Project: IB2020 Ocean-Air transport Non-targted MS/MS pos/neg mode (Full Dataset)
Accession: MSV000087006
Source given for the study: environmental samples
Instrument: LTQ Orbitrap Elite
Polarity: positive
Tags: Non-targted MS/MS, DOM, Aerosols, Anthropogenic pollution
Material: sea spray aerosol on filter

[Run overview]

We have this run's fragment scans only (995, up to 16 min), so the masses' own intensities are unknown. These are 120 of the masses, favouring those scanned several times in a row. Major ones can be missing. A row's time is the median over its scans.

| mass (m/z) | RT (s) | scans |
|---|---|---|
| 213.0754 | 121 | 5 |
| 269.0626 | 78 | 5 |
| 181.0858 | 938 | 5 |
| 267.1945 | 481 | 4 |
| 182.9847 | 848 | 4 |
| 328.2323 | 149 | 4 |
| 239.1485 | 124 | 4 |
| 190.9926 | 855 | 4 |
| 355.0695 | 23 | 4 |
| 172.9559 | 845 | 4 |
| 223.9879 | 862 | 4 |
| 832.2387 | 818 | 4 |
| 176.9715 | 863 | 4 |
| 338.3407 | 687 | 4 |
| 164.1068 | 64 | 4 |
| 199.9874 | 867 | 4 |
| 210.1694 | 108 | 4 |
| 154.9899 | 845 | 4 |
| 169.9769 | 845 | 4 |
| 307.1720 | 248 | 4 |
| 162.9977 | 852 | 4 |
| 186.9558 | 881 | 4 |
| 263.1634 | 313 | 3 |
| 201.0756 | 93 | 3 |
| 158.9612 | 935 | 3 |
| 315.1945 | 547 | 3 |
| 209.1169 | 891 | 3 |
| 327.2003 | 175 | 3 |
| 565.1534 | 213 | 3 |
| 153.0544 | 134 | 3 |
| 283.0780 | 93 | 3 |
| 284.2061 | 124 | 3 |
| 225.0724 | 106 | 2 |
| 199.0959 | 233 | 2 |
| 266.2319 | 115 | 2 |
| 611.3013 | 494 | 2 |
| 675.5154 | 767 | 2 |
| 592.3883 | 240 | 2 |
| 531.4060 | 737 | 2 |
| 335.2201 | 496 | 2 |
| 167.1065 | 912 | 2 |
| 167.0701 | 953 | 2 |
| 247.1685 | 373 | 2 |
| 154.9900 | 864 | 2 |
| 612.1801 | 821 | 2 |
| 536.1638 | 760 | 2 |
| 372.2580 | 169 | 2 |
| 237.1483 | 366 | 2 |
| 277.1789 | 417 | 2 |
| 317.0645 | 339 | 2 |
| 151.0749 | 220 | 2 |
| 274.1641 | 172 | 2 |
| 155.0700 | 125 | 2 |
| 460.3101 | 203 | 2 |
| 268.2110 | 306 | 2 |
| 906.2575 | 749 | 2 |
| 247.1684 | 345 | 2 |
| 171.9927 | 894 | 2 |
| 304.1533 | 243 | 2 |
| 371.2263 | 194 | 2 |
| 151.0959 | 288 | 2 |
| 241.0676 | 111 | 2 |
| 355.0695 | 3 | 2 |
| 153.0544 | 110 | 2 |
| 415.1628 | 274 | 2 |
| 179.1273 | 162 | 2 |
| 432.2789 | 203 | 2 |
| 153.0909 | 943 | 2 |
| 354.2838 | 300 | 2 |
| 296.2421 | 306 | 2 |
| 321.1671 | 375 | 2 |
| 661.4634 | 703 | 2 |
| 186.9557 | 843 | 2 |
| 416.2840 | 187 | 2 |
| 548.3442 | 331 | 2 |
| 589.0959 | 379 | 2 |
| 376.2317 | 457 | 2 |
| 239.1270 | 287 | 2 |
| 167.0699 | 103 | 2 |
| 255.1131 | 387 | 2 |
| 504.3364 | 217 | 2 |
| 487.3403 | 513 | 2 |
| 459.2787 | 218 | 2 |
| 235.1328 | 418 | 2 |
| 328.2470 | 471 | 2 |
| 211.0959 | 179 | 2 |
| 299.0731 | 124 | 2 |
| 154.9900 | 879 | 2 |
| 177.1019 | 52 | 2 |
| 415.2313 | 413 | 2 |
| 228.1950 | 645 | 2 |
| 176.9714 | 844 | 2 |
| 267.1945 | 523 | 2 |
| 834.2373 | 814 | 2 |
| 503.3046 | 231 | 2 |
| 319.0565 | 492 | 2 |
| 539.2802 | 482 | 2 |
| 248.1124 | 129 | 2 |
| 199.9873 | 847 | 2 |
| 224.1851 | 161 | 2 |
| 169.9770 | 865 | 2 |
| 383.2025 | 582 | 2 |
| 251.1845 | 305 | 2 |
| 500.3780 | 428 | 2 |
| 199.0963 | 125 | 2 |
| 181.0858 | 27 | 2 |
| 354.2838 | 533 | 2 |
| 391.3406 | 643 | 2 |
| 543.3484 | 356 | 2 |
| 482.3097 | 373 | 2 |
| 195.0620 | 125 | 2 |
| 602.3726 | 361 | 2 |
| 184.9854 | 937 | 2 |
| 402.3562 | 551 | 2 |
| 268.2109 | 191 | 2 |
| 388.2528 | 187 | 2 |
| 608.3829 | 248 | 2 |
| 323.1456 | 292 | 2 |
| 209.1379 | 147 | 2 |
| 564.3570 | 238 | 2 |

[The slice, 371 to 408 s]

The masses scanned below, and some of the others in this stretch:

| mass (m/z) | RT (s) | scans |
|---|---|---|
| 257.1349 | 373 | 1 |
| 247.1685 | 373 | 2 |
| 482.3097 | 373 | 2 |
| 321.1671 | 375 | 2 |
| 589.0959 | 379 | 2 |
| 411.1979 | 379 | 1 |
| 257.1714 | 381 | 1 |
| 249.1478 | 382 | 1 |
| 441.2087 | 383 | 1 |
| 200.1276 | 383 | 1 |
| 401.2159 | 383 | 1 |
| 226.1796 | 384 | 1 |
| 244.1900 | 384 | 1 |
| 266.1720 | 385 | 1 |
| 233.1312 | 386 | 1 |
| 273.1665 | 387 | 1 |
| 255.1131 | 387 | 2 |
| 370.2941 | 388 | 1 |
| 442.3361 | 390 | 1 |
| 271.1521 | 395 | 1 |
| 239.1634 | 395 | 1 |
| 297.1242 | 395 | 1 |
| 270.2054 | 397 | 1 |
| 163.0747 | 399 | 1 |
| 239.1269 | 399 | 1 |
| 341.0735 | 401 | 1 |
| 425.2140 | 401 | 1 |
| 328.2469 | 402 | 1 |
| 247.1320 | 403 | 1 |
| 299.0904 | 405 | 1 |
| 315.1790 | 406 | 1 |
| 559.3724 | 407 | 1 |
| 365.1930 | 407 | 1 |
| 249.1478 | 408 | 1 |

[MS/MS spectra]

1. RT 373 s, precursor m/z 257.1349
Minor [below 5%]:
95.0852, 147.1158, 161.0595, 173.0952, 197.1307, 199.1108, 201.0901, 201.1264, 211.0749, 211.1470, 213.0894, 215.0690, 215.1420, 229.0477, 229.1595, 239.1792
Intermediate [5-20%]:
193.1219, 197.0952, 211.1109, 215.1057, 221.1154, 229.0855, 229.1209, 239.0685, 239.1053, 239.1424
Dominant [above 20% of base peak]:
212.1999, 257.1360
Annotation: Composition C11H22NaO5+; not identified further. Another ion of the same compound would help confirm this.

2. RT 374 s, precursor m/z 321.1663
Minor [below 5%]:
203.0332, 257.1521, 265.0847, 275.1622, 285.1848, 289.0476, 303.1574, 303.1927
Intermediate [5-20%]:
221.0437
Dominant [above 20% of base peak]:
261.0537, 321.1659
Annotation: Tentative composition C16H26NaO5+. A better scan would help confirm this.

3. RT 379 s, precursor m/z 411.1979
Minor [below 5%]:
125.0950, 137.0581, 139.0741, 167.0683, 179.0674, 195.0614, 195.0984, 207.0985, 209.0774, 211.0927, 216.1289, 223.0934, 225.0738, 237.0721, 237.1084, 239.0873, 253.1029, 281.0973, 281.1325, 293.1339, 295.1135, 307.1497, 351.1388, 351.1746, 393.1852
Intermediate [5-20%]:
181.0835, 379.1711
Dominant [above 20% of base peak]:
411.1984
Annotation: Tentative composition C19H32NaO8+. A better scan would help confirm this.
Peak assignments:
  411.1984 = precursor
  379.1711 = C18H28NaO7+ (CH4O lost)
  307.1497 = C15H24NaO5+
  295.1135 = C13H20NaO6+
  293.1339 = C14H22NaO5+
  253.1029 = C11H18NaO5+
  239.0873 = C10H16NaO5+
  237.1084 = C11H18NaO4+
  237.0721 = C10H14NaO5+
  223.0934 = C10H16NaO4+
  211.0927 = C9H16NaO4+
  209.0774 = C9H14NaO4+
  207.0985 = C10H16NaO3+
  195.0984 = C9H16NaO3+
  195.0614 = C8H12NaO4+
  181.0835 = C8H14NaO3+
  179.0674 = C8H12NaO3+
  139.0741 = C8H11O2+
  125.0950 = C8H13O+

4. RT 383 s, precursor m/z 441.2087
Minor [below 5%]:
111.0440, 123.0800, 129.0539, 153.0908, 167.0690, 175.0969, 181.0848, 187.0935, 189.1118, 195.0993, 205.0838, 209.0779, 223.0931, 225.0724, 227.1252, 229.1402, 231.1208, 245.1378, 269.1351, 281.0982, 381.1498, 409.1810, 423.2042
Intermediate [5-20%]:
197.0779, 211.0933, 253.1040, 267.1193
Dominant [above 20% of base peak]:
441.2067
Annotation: Tentative composition C20H34NaO9+.
Peak assignments:
  441.2067 = precursor
  409.1810 = C19H30NaO8+ (CH4O lost)
  381.1498 = C17H26NaO8+ (C3H8O lost)
  281.0982 = C12H18NaO6+
  269.1351 = C12H22NaO5+
  267.1193 = C12H20NaO5+
  253.1040 = C11H18NaO5+
  245.1378 = C12H21O5+
  231.1208 = C11H19O5+
  229.1402 = C10H22NaO4+
  227.1252 = C10H20NaO4+
  225.0724 = C9H14NaO5+
  223.0931 = C10H16NaO4+
  211.0933 = C9H16NaO4+
  209.0779 = C9H14NaO4+
  197.0779 = C8H14NaO4+
  195.0993 = C9H16NaO3+
  189.1118 = C9H17O4+
  187.0935 = C7H16NaO4+
  181.0848 = C10H13O3+
  167.0690 = C9H11O3+
  153.0908 = C9H13O2+
  129.0539 = C6H9O3+
  123.0800 = C8H11O+
  111.0440 = C6H7O2+

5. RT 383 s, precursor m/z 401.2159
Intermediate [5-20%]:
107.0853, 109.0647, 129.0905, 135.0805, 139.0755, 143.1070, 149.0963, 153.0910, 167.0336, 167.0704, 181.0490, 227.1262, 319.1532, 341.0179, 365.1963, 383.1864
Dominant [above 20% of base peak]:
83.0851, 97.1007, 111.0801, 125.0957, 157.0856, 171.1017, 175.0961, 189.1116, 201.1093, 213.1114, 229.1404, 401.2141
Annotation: Composition C20H33O8+; not identified further. A better scan would help confirm this.
Peak assignments:
  401.2141 = precursor
  319.1532 = C18H23O5+
  227.1262 = C12H19O4+
  213.1114 = C11H17O4+
  189.1116 = C9H17O4+
  181.0490 = C9H9O4+
  175.0961 = C8H15O4+
  171.1017 = C9H15O3+
  167.0704 = C9H11O3+
  167.0336 = C8H7O4+
  157.0856 = C8H13O3+
  153.0910 = C9H13O2+
  149.0963 = C10H13O+
  143.1070 = C8H15O2+
  139.0755 = C8H11O2+
  135.0805 = C9H11O+
  129.0905 = C7H13O2+
  125.0957 = C8H13O+
  111.0801 = C7H11O+
  109.0647 = C7H9O+
  107.0853 = C8H11+
  97.1007 = C7H13+
  83.0851 = C6H11+

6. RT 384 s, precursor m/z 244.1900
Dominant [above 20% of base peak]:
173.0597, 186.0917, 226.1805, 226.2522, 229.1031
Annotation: Tentative composition C13H26NO3+.

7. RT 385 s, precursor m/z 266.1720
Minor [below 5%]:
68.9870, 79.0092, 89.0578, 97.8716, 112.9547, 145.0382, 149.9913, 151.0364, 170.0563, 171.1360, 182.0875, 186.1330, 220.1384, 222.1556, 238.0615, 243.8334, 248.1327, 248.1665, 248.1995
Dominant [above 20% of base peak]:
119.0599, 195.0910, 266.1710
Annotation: Composition C13H25NNaO3+; not identified further. Another ion of the same compound would help confirm this.

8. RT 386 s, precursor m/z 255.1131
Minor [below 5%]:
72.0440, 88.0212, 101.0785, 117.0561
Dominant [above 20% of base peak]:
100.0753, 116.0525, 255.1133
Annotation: Tentatively diethylcarbamothioyl N,N-diethylcarbamate, CCN(CC)C(=O)OC(=S)N(CC)CC (C10H20N2O2S, [M+Na]+).
Peak assignments:
  255.1133 = precursor
  116.0525 = C5H10NS+
  100.0753 = C5H10NO+
  88.0212 = C3H6NS+
  72.0440 = C3H6NO+

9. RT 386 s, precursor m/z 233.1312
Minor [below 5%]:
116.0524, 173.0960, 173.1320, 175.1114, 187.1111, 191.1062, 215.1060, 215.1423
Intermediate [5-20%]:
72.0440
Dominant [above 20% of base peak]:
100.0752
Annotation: Comes out with scan 8, and together they fit one molecule, C10H20N2O2S, as [M+Na]+ there and [M+H]+ here. Without that clue: Tentative composition C18H17+. May be an in-source fragment. Much of the strong signal is not assigned to this ion.

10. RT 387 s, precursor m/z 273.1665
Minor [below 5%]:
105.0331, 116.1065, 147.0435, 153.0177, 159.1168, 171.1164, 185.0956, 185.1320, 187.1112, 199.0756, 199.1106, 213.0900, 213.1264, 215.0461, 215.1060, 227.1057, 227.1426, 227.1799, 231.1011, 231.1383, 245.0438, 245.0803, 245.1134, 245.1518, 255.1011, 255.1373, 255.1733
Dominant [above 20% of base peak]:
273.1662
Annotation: Composition C12H26NaO5+; not identified further. Another ion of the same compound would help confirm this.

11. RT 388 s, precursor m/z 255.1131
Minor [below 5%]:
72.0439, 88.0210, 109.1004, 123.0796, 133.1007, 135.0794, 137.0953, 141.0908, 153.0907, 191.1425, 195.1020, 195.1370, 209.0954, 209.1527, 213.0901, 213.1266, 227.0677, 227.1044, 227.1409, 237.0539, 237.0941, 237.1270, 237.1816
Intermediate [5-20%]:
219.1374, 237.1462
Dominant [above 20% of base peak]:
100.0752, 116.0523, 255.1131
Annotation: Precursor loses HCl to 219.1374. By mass alone: 153.0907 C9H13O2+, 141.0908 C8H13O2+, 137.0953 C9H13O+, 133.1007 C10H13+, 123.0796 C8H11O+, 109.1004 C8H13+, 100.0752 C5H10NO+, 72.0439 C3H6NO+.

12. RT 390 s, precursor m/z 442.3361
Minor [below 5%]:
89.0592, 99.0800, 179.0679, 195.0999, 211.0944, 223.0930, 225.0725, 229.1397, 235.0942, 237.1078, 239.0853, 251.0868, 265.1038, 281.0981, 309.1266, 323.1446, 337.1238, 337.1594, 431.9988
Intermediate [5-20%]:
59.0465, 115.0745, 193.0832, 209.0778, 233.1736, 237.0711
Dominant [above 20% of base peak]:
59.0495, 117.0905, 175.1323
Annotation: Likely PPG (7), CC(O)COC(C)COC(C)COC(C)COC(C)COC(C)COC(C)CO (C21H44O8, [M+NH4]+). A better scan would help confirm this.
Peak assignments:
  233.1736 = C12H25O4+
  175.1323 = C9H19O3+
  117.0905 = C6H13O2+
  115.0745 = C6H11O2+
  59.0495 = C3H7O+
Structure candidates for C21H44O8 [M+NH4]+, most likely first:
  PPG (7), CC(O)COC(C)COC(C)COC(C)COC(C)COC(C)COC(C)CO: 72%
  none of these: 28%

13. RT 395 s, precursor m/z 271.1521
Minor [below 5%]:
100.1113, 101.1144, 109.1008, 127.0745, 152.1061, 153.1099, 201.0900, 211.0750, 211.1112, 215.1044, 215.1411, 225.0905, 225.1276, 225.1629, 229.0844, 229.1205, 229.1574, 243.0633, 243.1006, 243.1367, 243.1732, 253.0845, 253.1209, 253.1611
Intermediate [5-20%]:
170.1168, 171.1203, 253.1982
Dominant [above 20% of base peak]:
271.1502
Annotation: By mass alone: 152.1061 C9H14NO+, 127.0745 C7H11O2+, 109.1008 C8H13+, 100.1113 C6H14N+.

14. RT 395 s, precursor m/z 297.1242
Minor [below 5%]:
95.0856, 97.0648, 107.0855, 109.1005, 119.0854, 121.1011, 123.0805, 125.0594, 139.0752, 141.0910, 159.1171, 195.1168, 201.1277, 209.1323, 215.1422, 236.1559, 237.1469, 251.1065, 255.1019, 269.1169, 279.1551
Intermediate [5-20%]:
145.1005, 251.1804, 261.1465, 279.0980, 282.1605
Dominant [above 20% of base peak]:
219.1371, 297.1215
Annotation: By mass alone: 145.1005 C11H13+. Formula candidates: C15H22O4P+ 0.26.

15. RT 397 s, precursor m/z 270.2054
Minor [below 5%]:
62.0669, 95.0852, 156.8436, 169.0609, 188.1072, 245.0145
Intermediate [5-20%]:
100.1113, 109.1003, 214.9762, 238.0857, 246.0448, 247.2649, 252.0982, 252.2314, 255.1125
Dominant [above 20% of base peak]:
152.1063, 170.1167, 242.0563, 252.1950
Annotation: C15H28NO3+; most likely C15H27NO3 as [M+H]+. No structure assigned. A better scan would help confirm this.
Peak assignments:
  252.1950 = C15H26NO2+ (H2O lost)
  170.1167 = C9H16NO2+
  152.1063 = C9H14NO+
  109.1003 = C8H13+
  100.1113 = C6H14N+
  95.0852 = C7H11+

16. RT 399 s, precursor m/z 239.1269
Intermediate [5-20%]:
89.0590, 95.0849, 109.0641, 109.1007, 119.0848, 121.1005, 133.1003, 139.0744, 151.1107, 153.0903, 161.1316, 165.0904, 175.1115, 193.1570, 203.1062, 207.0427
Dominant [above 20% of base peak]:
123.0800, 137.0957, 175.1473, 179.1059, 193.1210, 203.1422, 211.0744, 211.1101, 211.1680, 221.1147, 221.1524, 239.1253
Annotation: C13H19O4+; most likely C13H18O4 as [M+H]+. No structure assigned.
Peak assignments:
  239.1253 = precursor
  203.1062 = C13H15O2+ (2 H2O lost)
  193.1210 = C12H17O2+ (CH2O2 lost)
  179.1059 = C11H15O2+ (C2H4O2 lost)
  175.1115 = C12H15O+ (CH2O2 + H2O lost)
  165.0904 = C10H13O2+ (C3H6O2 lost)
  161.1316 = C12H17+ (CH2O4 lost)
  153.0903 = C9H13O2+ (C4H6O2 lost)
  151.1107 = C10H15O+ (C3H4O3 lost)
  139.0744 = C8H11O2+
  137.0957 = C9H13O+
  133.1003 = C10H13+
  123.0800 = C8H11O+
  121.1005 = C9H13+
  119.0848 = C9H11+
  109.1007 = C8H13+
  109.0641 = C7H9O+
  95.0849 = C7H11+
  89.0590 = C4H9O2+

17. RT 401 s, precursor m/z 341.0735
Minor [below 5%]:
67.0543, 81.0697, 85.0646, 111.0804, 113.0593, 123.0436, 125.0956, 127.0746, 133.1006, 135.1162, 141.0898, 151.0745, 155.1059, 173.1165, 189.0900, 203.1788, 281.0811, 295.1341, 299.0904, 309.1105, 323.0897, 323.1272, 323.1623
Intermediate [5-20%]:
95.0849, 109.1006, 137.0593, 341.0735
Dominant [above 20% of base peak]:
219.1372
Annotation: By mass alone: 137.0593 C8H9O2+, 109.1006 C8H13+, 95.0849 C7H11+. Formula candidates: C16H22BrO3+ 0.11.

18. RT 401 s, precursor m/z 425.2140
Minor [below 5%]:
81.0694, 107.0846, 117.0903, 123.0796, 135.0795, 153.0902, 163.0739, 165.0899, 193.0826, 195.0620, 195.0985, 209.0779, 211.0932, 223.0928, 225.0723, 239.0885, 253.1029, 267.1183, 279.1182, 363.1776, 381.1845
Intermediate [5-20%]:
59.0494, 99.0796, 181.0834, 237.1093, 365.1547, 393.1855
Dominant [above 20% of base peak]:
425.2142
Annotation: C20H34NaO8+; most likely C20H34O8 as [M+Na]+. No structure assigned. A better scan would help confirm this.
Peak assignments:
  425.2142 = precursor
  365.1547 = C17H26NaO7+ (C3H8O lost)
  267.1183 = C12H20NaO5+
  253.1029 = C11H18NaO5+
  239.0885 = C10H16NaO5+
  237.1093 = C11H18NaO4+
  225.0723 = C9H14NaO5+
  223.0928 = C10H16NaO4+
  211.0932 = C9H16NaO4+
  209.0779 = C9H14NaO4+
  195.0985 = C9H16NaO3+
  195.0620 = C8H12NaO4+
  193.0826 = C9H14NaO3+
  181.0834 = C8H14NaO3+
  165.0899 = C10H13O2+
  163.0739 = C10H11O2+
  153.0902 = C9H13O2+
  135.0795 = C9H11O+
  123.0796 = C8H11O+
  117.0903 = C6H13O2+
  107.0846 = C8H11+
  99.0796 = C6H11O+
  81.0694 = C6H9+
  59.0494 = C3H7O+

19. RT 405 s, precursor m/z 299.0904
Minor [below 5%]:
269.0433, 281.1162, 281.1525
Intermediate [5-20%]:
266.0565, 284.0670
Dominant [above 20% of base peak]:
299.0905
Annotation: [M+H]+ of C17H14O5; probably 5-hydroxy-6,7-dimethoxyflavone, COc1cc2oc(-c3ccccc3)cc(=O)c2c(O)c1OC or a near isomer.
Peak assignments:
  299.0905 = precursor
  284.0670 = C16H12O5+•
  269.0433 = C15H9O5+ (C2H6 lost)
  266.0565 = C16H10O4+•
Structure candidates for C17H14O5 [M+H]+, most likely first:
  5-hydroxy-6,7-dimethoxyflavone, COc1cc2oc(-c3ccccc3)cc(=O)c2c(O)c1OC: 27%
  none of these: 73%

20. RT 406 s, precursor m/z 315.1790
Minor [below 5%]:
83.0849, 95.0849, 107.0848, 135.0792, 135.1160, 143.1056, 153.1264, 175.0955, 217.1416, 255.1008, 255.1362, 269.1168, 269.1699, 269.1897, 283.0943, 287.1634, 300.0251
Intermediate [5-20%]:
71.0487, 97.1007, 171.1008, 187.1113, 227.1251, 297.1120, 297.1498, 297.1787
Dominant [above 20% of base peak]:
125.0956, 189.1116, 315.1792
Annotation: Tentative composition C16H27O6+. Another ion of the same compound would help confirm this.
Peak assignments:
  315.1792 = precursor
  217.1416 = C11H21O4+ (C5H6O2 lost)
  189.1116 = C9H17O4+
  187.1113 = C13H15O+
  175.0955 = C8H15O4+
  171.1008 = C9H15O3+
  153.1264 = C10H17O+
  143.1056 = C8H15O2+
  135.1160 = C10H15+
  135.0792 = C9H11O+
  125.0956 = C8H13O+
  107.0848 = C8H11+
  97.1007 = C7H13+
  95.0849 = C7H11+
  83.0849 = C6H11+
  71.0487 = C4H7O+

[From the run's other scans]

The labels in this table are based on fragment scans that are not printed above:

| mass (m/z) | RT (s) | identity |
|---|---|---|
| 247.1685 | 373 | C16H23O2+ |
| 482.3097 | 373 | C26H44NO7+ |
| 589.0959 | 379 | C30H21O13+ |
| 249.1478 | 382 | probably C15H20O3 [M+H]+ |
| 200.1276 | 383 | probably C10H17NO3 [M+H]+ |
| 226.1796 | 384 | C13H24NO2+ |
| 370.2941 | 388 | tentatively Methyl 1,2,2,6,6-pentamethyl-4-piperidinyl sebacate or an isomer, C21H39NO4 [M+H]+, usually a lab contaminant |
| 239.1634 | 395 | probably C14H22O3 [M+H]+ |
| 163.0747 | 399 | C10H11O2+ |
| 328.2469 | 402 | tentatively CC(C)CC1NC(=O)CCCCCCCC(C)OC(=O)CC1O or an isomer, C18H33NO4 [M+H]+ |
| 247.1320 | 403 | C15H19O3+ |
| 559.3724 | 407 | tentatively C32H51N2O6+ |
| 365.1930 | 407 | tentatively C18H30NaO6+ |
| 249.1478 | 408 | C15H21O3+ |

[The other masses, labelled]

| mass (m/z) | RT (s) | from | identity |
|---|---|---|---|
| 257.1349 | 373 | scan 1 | probably C11H22NaO5+ |
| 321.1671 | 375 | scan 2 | tentatively C16H26NaO5+ |
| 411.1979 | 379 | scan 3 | tentatively C19H32NaO8+ |
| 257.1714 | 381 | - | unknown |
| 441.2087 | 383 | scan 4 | tentatively C20H34NaO9+ |
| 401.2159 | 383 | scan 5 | probably C20H33O8+ |
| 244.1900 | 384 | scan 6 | tentatively C13H26NO3+ |
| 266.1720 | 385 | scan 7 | probably C13H25NNaO3+ |
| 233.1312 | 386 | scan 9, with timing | tentatively C18H17+ (the spectrum may be mixed), though it may just be [M+H]+ of the molecule that gives 255.1131 (tentatively diethylcarbamothioyl N,N-diethylcarbamate) |
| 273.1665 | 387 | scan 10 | probably C12H26NaO5+ |
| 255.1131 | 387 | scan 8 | tentatively diethylcarbamothioyl N,N-diethylcarbamate, C10H20N2O2S [M+Na]+ |
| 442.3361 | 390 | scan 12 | likely PPG (7), C21H44O8 [M+NH4]+, usually a lab contaminant |
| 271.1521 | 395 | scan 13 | unknown |
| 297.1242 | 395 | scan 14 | unknown |
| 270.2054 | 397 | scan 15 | probably C15H27NO3 [M+H]+ |
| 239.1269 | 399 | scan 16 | probably C13H18O4 [M+H]+ |
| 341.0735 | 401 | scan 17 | unknown |
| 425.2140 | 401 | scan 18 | probably C20H34O8 [M+Na]+ |
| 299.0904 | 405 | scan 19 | likely 5-hydroxy-6,7-dimethoxyflavone or an isomer, C17H14O5 [M+H]+ |
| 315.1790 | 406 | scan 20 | tentatively C16H27O6+ |